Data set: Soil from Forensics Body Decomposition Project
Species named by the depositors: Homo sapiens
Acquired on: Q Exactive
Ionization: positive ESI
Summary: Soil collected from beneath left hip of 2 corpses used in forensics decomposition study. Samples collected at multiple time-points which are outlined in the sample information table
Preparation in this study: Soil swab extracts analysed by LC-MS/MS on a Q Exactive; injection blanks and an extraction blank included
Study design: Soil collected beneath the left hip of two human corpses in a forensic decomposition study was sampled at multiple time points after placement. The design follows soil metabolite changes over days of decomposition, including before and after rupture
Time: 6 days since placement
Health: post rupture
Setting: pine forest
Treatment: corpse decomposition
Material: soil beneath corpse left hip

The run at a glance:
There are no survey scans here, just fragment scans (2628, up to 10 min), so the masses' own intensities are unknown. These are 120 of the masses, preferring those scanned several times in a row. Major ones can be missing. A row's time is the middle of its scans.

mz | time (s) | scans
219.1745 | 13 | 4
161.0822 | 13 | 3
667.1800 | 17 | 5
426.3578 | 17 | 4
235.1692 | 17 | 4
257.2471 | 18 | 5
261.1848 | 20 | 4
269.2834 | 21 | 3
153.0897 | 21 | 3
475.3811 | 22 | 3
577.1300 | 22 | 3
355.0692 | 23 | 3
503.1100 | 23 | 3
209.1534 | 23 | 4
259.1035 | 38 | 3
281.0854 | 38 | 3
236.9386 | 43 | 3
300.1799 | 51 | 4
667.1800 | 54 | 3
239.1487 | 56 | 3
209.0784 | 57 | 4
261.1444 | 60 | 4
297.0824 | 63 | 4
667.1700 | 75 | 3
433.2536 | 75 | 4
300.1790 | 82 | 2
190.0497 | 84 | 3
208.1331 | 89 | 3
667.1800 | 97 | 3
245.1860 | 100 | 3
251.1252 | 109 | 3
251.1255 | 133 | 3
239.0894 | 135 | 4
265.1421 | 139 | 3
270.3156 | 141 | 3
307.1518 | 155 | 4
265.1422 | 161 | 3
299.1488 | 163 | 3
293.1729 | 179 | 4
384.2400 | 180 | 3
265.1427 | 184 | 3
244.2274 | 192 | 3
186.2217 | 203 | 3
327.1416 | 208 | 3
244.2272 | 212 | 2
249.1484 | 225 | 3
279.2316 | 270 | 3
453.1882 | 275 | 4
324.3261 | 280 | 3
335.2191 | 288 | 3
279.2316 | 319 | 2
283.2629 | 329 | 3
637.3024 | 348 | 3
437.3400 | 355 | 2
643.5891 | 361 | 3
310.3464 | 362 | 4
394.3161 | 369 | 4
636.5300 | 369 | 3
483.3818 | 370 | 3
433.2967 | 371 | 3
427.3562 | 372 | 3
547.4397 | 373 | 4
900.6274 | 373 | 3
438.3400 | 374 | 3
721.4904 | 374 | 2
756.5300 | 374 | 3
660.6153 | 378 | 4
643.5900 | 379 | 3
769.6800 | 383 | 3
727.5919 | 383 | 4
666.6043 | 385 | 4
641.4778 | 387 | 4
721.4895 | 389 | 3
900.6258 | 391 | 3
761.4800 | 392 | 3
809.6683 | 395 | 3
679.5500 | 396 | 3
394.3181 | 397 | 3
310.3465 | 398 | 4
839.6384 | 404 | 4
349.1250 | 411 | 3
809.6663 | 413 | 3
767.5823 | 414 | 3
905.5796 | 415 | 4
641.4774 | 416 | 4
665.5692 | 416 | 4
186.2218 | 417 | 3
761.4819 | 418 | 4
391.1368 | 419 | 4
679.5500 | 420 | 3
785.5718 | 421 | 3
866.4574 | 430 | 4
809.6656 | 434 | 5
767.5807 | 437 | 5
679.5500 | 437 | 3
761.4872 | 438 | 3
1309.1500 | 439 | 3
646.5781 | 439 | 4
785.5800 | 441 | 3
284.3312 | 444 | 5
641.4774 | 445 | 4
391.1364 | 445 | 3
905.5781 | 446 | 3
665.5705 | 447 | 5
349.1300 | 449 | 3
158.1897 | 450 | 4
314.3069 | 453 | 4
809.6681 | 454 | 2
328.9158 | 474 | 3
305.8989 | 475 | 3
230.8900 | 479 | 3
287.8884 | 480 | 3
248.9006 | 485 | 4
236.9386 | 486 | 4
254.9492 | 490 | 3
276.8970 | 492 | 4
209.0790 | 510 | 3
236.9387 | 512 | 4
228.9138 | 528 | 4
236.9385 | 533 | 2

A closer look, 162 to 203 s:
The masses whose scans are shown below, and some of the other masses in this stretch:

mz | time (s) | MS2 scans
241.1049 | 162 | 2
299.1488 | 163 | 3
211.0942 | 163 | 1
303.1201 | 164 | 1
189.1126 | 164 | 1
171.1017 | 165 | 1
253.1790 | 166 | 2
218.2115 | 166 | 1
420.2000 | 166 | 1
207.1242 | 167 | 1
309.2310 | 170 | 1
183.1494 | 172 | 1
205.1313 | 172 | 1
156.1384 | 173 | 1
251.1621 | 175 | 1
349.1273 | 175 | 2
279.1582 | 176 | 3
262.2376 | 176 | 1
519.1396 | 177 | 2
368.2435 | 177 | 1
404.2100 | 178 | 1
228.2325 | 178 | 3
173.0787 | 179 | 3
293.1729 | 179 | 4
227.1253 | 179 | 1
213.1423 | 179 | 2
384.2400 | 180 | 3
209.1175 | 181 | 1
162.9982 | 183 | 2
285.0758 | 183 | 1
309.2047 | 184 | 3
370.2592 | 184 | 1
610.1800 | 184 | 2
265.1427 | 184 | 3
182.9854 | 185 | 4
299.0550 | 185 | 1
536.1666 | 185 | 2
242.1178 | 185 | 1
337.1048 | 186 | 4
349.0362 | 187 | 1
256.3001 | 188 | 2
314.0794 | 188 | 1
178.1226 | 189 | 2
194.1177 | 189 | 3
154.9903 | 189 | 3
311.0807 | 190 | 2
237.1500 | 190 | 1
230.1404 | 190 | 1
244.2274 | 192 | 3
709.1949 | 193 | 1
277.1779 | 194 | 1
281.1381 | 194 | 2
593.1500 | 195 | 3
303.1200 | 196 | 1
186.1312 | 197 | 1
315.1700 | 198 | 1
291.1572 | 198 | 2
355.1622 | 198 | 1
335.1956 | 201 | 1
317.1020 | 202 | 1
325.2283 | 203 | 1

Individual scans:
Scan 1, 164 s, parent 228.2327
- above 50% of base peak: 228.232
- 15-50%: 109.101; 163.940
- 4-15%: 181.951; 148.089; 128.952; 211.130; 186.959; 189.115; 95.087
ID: Ion formula probably C14H30NO+.

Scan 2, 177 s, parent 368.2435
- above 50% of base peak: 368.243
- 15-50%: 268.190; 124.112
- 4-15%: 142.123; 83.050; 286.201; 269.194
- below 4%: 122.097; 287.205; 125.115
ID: Ion formula probably C20H34NO5+.
Peaks: 368.243: precursor; 286.201: C15H28NO4+; 268.190: C15H26NO3+; 142.123: C8H16NO+; 124.112: C8H14N+; 122.097: C8H12N+; 83.050: C5H7O+
Chance of each structure for C20H33NO5 [M+H]+: CC=C(C)C(=O)OC(C)C(O)(C(=O)OCC1CCN2CCCC12)C(C)C (0.19); other (0.81)

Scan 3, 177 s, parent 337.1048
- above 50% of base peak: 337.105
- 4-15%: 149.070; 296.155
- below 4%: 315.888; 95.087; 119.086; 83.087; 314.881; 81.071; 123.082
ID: Ion formula probably C18H18NaO5+. The call may need more than this one scan.

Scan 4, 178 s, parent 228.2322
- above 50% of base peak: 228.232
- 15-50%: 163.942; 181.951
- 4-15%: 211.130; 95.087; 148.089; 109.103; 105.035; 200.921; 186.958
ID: Ion formula probably C14H30NO+. The call may need more than this one scan.

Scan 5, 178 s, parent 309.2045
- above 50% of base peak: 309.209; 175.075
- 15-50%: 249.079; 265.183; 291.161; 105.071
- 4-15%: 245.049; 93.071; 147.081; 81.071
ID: The ion is C18H29O4+. A better scan would help confirm this.

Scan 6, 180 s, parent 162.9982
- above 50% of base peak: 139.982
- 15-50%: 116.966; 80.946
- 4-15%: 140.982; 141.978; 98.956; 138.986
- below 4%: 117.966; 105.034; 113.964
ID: Reads as inorganic or metal-containing ion.

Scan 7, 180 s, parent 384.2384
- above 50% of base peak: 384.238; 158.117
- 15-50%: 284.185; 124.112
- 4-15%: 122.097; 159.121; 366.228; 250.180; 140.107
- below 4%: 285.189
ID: Ion formula probably C20H34NO6+.
Peaks: 384.238: precursor; 366.228: C20H32NO5+; 284.185: C15H26NO4+; 250.180: C15H24NO2+; 158.117: C8H16NO2+; 140.107: C8H14NO+; 124.112: C8H14N+; 122.097: C8H12N+

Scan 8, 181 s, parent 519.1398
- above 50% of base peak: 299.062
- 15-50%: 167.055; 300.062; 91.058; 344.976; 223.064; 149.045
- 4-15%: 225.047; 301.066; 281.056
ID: Reads as siloxane background ion.

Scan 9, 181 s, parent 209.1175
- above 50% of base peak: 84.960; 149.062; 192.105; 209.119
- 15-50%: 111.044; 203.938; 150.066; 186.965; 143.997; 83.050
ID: Ion formula probably C12H17O3+.

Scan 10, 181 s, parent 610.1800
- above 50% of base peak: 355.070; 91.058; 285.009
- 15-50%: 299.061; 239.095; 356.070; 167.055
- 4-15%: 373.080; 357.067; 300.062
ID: Reads as siloxane background ion.

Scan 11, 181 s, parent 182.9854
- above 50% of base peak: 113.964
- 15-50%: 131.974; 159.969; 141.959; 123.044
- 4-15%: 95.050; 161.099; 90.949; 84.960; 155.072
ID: Reads as inorganic or metal-containing ion.

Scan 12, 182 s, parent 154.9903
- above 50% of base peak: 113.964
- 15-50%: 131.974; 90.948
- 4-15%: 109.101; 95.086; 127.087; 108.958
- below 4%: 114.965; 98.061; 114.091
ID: Reads as iron adduct ion (FeC4H7N2O+).

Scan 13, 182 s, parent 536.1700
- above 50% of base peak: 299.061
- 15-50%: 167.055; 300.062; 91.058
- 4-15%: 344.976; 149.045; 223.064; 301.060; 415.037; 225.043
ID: Reads as siloxane background ion.

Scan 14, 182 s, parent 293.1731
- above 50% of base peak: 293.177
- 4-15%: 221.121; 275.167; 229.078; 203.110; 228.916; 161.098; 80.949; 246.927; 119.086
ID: Ion formula probably C17H25O4+. A better scan would help confirm this.

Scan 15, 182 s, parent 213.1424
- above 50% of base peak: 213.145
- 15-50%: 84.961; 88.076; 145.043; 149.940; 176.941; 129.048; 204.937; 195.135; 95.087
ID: No annotation.

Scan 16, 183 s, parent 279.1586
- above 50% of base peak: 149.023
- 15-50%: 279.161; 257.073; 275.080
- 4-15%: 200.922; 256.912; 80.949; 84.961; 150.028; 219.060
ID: Likely formula C16H22O4 ([M+H]+, ion C16H23O4+).

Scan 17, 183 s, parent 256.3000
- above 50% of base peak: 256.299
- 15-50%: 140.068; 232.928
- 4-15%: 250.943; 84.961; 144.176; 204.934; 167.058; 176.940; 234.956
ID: Ion formula probably C17H38N+. The call may need more than this one scan.

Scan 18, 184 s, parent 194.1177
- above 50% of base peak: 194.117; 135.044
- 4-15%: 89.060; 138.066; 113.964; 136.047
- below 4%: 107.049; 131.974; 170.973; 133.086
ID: The ion is C11H16NO2+.
Peaks: 194.117: precursor; 135.044: C8H7O2+; 107.049: C7H7O+

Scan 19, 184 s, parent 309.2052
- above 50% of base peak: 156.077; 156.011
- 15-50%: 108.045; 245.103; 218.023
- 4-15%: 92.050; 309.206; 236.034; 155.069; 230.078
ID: Ion formula probably C18H29O4+. A better scan would help confirm this. Some main peaks are unassigned, so the spectrum may be mixed.

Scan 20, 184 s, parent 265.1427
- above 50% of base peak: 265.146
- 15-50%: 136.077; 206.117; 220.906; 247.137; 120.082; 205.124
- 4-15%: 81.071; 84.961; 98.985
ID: Unassigned.

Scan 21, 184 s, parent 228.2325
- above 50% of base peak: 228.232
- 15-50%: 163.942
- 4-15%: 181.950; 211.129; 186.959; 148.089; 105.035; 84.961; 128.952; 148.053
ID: Ion formula probably C14H30NO+. The call may need more than this one scan.

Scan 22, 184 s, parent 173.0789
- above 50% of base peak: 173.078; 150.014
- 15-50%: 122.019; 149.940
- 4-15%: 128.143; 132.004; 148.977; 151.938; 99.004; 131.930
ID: Ion formula probably C6H14NaO4+. The call may need more than this one scan. Some main peaks are unassigned, so the spectrum may be mixed.

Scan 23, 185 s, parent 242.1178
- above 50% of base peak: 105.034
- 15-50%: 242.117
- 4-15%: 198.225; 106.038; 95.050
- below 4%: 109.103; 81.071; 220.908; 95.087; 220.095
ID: Ion formula probably C15H16NO2+. A better scan would help confirm this.
Peaks: 242.117: precursor; 105.034: C7H5O+; 95.050: C6H7O+

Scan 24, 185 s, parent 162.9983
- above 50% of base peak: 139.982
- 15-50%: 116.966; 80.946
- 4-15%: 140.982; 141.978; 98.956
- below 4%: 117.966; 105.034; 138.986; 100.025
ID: Reads as inorganic or metal-containing ion.

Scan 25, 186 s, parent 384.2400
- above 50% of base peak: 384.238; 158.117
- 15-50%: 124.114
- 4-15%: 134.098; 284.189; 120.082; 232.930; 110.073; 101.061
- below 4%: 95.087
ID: Ion formula probably C20H34NO6+.
Peaks: 384.238: precursor; 158.117: C8H16NO2+; 134.098: C9H12N+; 120.082: C8H10N+; 101.061: C5H9O2+; 95.087: C7H11+

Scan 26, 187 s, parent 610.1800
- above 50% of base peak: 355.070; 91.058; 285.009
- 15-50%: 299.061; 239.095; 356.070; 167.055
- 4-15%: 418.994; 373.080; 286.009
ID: Reads as siloxane background ion.

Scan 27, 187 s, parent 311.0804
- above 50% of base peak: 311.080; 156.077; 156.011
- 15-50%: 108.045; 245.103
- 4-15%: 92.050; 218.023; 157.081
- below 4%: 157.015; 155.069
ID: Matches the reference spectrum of Sulfadimethoxine. Formula C12H14N4O4S, ion [M+H]+, structure O(C)c1cc(NS(=O)(=O)c2ccc(N)cc2)nc(OC)n1. Alternative with the same formula: Sulfadoxine (COc1ncnc(NS(=O)(=O)c2ccc(N)cc2)c1OC). (Benzene and substituted derivatives).
Peaks: 311.080: precursor; 245.103: C12H13N4O2+; 218.023: C6H8N3O4S+; 156.077: C6H10N3O2+; 156.011: C6H6NO2S+; 108.045: C6H6NO+; 92.050: C6H6N+

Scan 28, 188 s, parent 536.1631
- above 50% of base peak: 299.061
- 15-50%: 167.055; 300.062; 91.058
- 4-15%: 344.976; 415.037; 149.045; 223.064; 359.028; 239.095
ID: Reads as siloxane background ion.

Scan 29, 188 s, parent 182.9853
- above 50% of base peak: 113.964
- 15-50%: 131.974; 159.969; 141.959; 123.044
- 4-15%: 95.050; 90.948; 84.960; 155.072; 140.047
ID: Reads as inorganic or metal-containing ion.

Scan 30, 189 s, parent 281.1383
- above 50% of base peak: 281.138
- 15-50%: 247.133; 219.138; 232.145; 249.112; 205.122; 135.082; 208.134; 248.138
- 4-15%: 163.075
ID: Likely formula C15H20O5 ([M+H]+, ion C15H21O5+).

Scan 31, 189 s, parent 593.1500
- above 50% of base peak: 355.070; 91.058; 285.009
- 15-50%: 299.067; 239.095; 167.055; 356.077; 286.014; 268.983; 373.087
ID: Reads as siloxane background ion.

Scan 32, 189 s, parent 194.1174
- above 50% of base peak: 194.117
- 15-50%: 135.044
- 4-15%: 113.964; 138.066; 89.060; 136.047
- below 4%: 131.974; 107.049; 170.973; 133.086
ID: The ion is C11H16NO2+.
Peaks: 194.117: precursor; 135.044: C8H7O2+; 107.049: C7H7O+

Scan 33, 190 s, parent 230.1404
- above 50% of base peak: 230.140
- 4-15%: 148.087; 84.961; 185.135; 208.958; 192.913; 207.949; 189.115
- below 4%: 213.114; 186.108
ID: Ion formula probably C12H16N5+. The call may need more than this one scan.

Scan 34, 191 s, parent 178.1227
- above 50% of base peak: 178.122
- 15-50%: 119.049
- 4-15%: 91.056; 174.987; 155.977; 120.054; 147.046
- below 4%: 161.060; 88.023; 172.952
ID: The ion is C11H16NO+.
Peaks: 178.122: precursor; 119.049: C8H7O+

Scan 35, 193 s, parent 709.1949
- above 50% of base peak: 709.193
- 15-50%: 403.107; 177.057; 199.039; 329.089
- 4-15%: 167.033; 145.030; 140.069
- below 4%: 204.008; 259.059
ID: Likely formula C30H38O18 ([M+Na]+, ion C30H38NaO18+). Class: Carboxylic acids and derivatives. A better scan would help confirm this.
Peaks: 709.193: precursor; 329.089: C14H17O9+; 199.039: C12H7O3+; 167.033: C8H7O4+
Chance of each structure for C30H38O18 [M+Na]+: COc1cc(C=CC(=O)OCC2OC(COC(C)=O)(OC3OC(COC(C)=O)C(OC(C)=O)C(OC(C)=O)C3O)C(O)C2O)ccc1O (in silico) (0.14); COc1cc(C=CC(=O)OC2C(O)C(CO)OC2(COC(C)=O)OC2OC(COC(C)=O)C(O)C(OC(C)=O)C2OC(C)=O)ccc1O (0.05); COc1cc(C=CC(=O)OCC2OC(COC(C)=O)(OC3OC(COC(C)=O)C(OC(C)=O)C(O)C3OC(C)=O)C(O)C2O)ccc1O (0.04); other (0.77)

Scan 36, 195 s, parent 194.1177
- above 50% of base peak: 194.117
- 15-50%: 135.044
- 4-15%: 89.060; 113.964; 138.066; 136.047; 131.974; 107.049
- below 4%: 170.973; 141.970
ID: The ion is C11H16NO2+.
Peaks: 194.117: precursor; 135.044: C8H7O2+; 107.049: C7H7O+

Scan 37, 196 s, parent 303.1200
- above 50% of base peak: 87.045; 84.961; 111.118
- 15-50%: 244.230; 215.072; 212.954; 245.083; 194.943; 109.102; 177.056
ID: Appears at about the same time as scan 30, and together they fit one molecule, C15H20O5, as [M+H]+ there and [M+Na]+ here. Without that clue: No confident match or formula.

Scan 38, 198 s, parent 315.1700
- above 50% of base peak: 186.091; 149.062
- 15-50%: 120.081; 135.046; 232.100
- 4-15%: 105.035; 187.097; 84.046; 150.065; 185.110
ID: Ion formula probably C18H23N2O3+.
Peaks: 232.100: C16H12N2+•; 186.091: C12H12NO+; 120.081: C8H10N+

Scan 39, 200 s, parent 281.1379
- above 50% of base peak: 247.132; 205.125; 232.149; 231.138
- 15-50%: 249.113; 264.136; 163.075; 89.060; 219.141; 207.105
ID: Precursor loses CH4O to 249.113. Fragments with one fitting formula: 89.060 C4H9O2+. Commonly read as 89.060 (polyethylene glycol unit), though other structures fit.

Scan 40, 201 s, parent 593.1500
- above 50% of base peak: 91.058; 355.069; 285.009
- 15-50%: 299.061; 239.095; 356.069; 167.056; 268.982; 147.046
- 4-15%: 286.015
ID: Reads as siloxane background ion.

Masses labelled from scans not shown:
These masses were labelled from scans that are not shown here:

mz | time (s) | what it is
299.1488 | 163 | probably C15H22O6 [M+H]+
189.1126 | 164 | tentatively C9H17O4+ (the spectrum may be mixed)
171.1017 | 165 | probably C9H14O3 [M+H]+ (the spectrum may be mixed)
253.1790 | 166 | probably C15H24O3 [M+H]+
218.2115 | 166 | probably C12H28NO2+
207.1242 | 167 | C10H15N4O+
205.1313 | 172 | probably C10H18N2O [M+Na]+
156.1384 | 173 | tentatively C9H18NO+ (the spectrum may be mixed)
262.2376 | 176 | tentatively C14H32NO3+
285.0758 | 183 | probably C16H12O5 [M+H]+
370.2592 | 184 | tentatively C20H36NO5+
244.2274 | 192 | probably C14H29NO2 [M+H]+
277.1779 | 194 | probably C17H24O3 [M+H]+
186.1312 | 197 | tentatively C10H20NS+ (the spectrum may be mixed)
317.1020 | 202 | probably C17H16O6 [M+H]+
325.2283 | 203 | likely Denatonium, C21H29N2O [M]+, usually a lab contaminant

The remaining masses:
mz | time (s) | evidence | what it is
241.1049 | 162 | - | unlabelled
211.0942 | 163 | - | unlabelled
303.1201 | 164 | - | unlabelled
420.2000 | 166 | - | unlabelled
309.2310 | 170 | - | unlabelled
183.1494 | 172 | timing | probably [M+H]+ of the molecule that gives 205.1313 (C10H18N2O)
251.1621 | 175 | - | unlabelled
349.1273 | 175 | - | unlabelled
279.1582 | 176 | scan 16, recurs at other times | probably C16H22O4 [M+H]+ (perhaps background, or a peak's tail)
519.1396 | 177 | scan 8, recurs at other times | probably a siloxane background ion (perhaps background, or a peak's tail)
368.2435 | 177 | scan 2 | tentatively C20H34NO5+
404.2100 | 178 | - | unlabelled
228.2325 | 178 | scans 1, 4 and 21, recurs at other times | tentatively C14H30NO+ (perhaps background, or a peak's tail)
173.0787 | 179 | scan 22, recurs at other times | tentatively C6H14NaO4+ (the spectrum may be mixed) (perhaps background, or a peak's tail)
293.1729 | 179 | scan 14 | tentatively C17H25O4+
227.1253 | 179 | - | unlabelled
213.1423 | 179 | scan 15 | unlabelled
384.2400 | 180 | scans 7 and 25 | tentatively C20H34NO6+
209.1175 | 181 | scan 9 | tentatively C12H17O3+
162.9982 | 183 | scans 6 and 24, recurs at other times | probably an inorganic or metal-containing ion (perhaps background, or a peak's tail)
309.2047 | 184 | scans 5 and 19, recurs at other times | probably C18H29O4+ (perhaps background, or a peak's tail)
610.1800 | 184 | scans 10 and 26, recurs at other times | probably a siloxane background ion (perhaps background, or a peak's tail)
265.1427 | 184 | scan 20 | unlabelled
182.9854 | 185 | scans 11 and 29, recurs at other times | probably an inorganic or metal-containing ion (perhaps background, or a peak's tail)
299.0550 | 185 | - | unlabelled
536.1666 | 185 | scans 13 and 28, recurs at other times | probably a siloxane background ion (perhaps background, or a peak's tail)
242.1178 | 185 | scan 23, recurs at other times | tentatively C15H16NO2+ (perhaps background, or a peak's tail)
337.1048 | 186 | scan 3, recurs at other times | tentatively C18H18NaO5+ (perhaps background, or a peak's tail)
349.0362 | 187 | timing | probably [M+K]+ of the molecule that gives 311.0807 (putatively Sulfadimethoxine or an isomer), often an added standard
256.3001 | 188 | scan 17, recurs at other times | tentatively C17H38N+ (perhaps background, or a peak's tail)
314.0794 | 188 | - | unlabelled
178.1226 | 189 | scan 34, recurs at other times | C11H16NO+ (perhaps background, or a peak's tail)
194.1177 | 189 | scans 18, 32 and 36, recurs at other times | C11H16NO2+ (perhaps background, or a peak's tail)
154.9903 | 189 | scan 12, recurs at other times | probably an iron adduct ion (perhaps background, or a peak's tail)
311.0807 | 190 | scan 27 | putatively Sulfadimethoxine or an isomer, C12H14N4O4S [M+H]+, often an added standard
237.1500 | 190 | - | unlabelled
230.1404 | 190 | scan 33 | tentatively C12H16N5+
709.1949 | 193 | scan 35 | probably C30H38O18 [M+Na]+
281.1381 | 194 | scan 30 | probably C15H20O5 [M+H]+
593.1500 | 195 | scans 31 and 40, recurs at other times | probably a siloxane background ion (perhaps background, or a peak's tail)
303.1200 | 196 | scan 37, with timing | probably [M+Na]+ of the molecule that gives 281.1381 (C15H20O5)
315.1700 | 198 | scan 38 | tentatively C18H23N2O3+
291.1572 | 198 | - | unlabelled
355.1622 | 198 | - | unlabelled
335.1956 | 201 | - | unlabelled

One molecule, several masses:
- At 172 s, 2 masses probably come from one molecule, C10H18N2O: 205.1313 [M+Na]+ and 183.1494 [M+H]+.
- At 190 s, 2 masses probably come from one molecule, putatively Sulfadimethoxine or an isomer (C12H14N4O4S), often an added standard: 311.0807 [M+H]+ and 349.0362 [M+K]+.
- At 194 s, 2 masses probably come from one molecule, C15H20O5: 281.1381 [M+H]+ and 303.1200 [M+Na]+.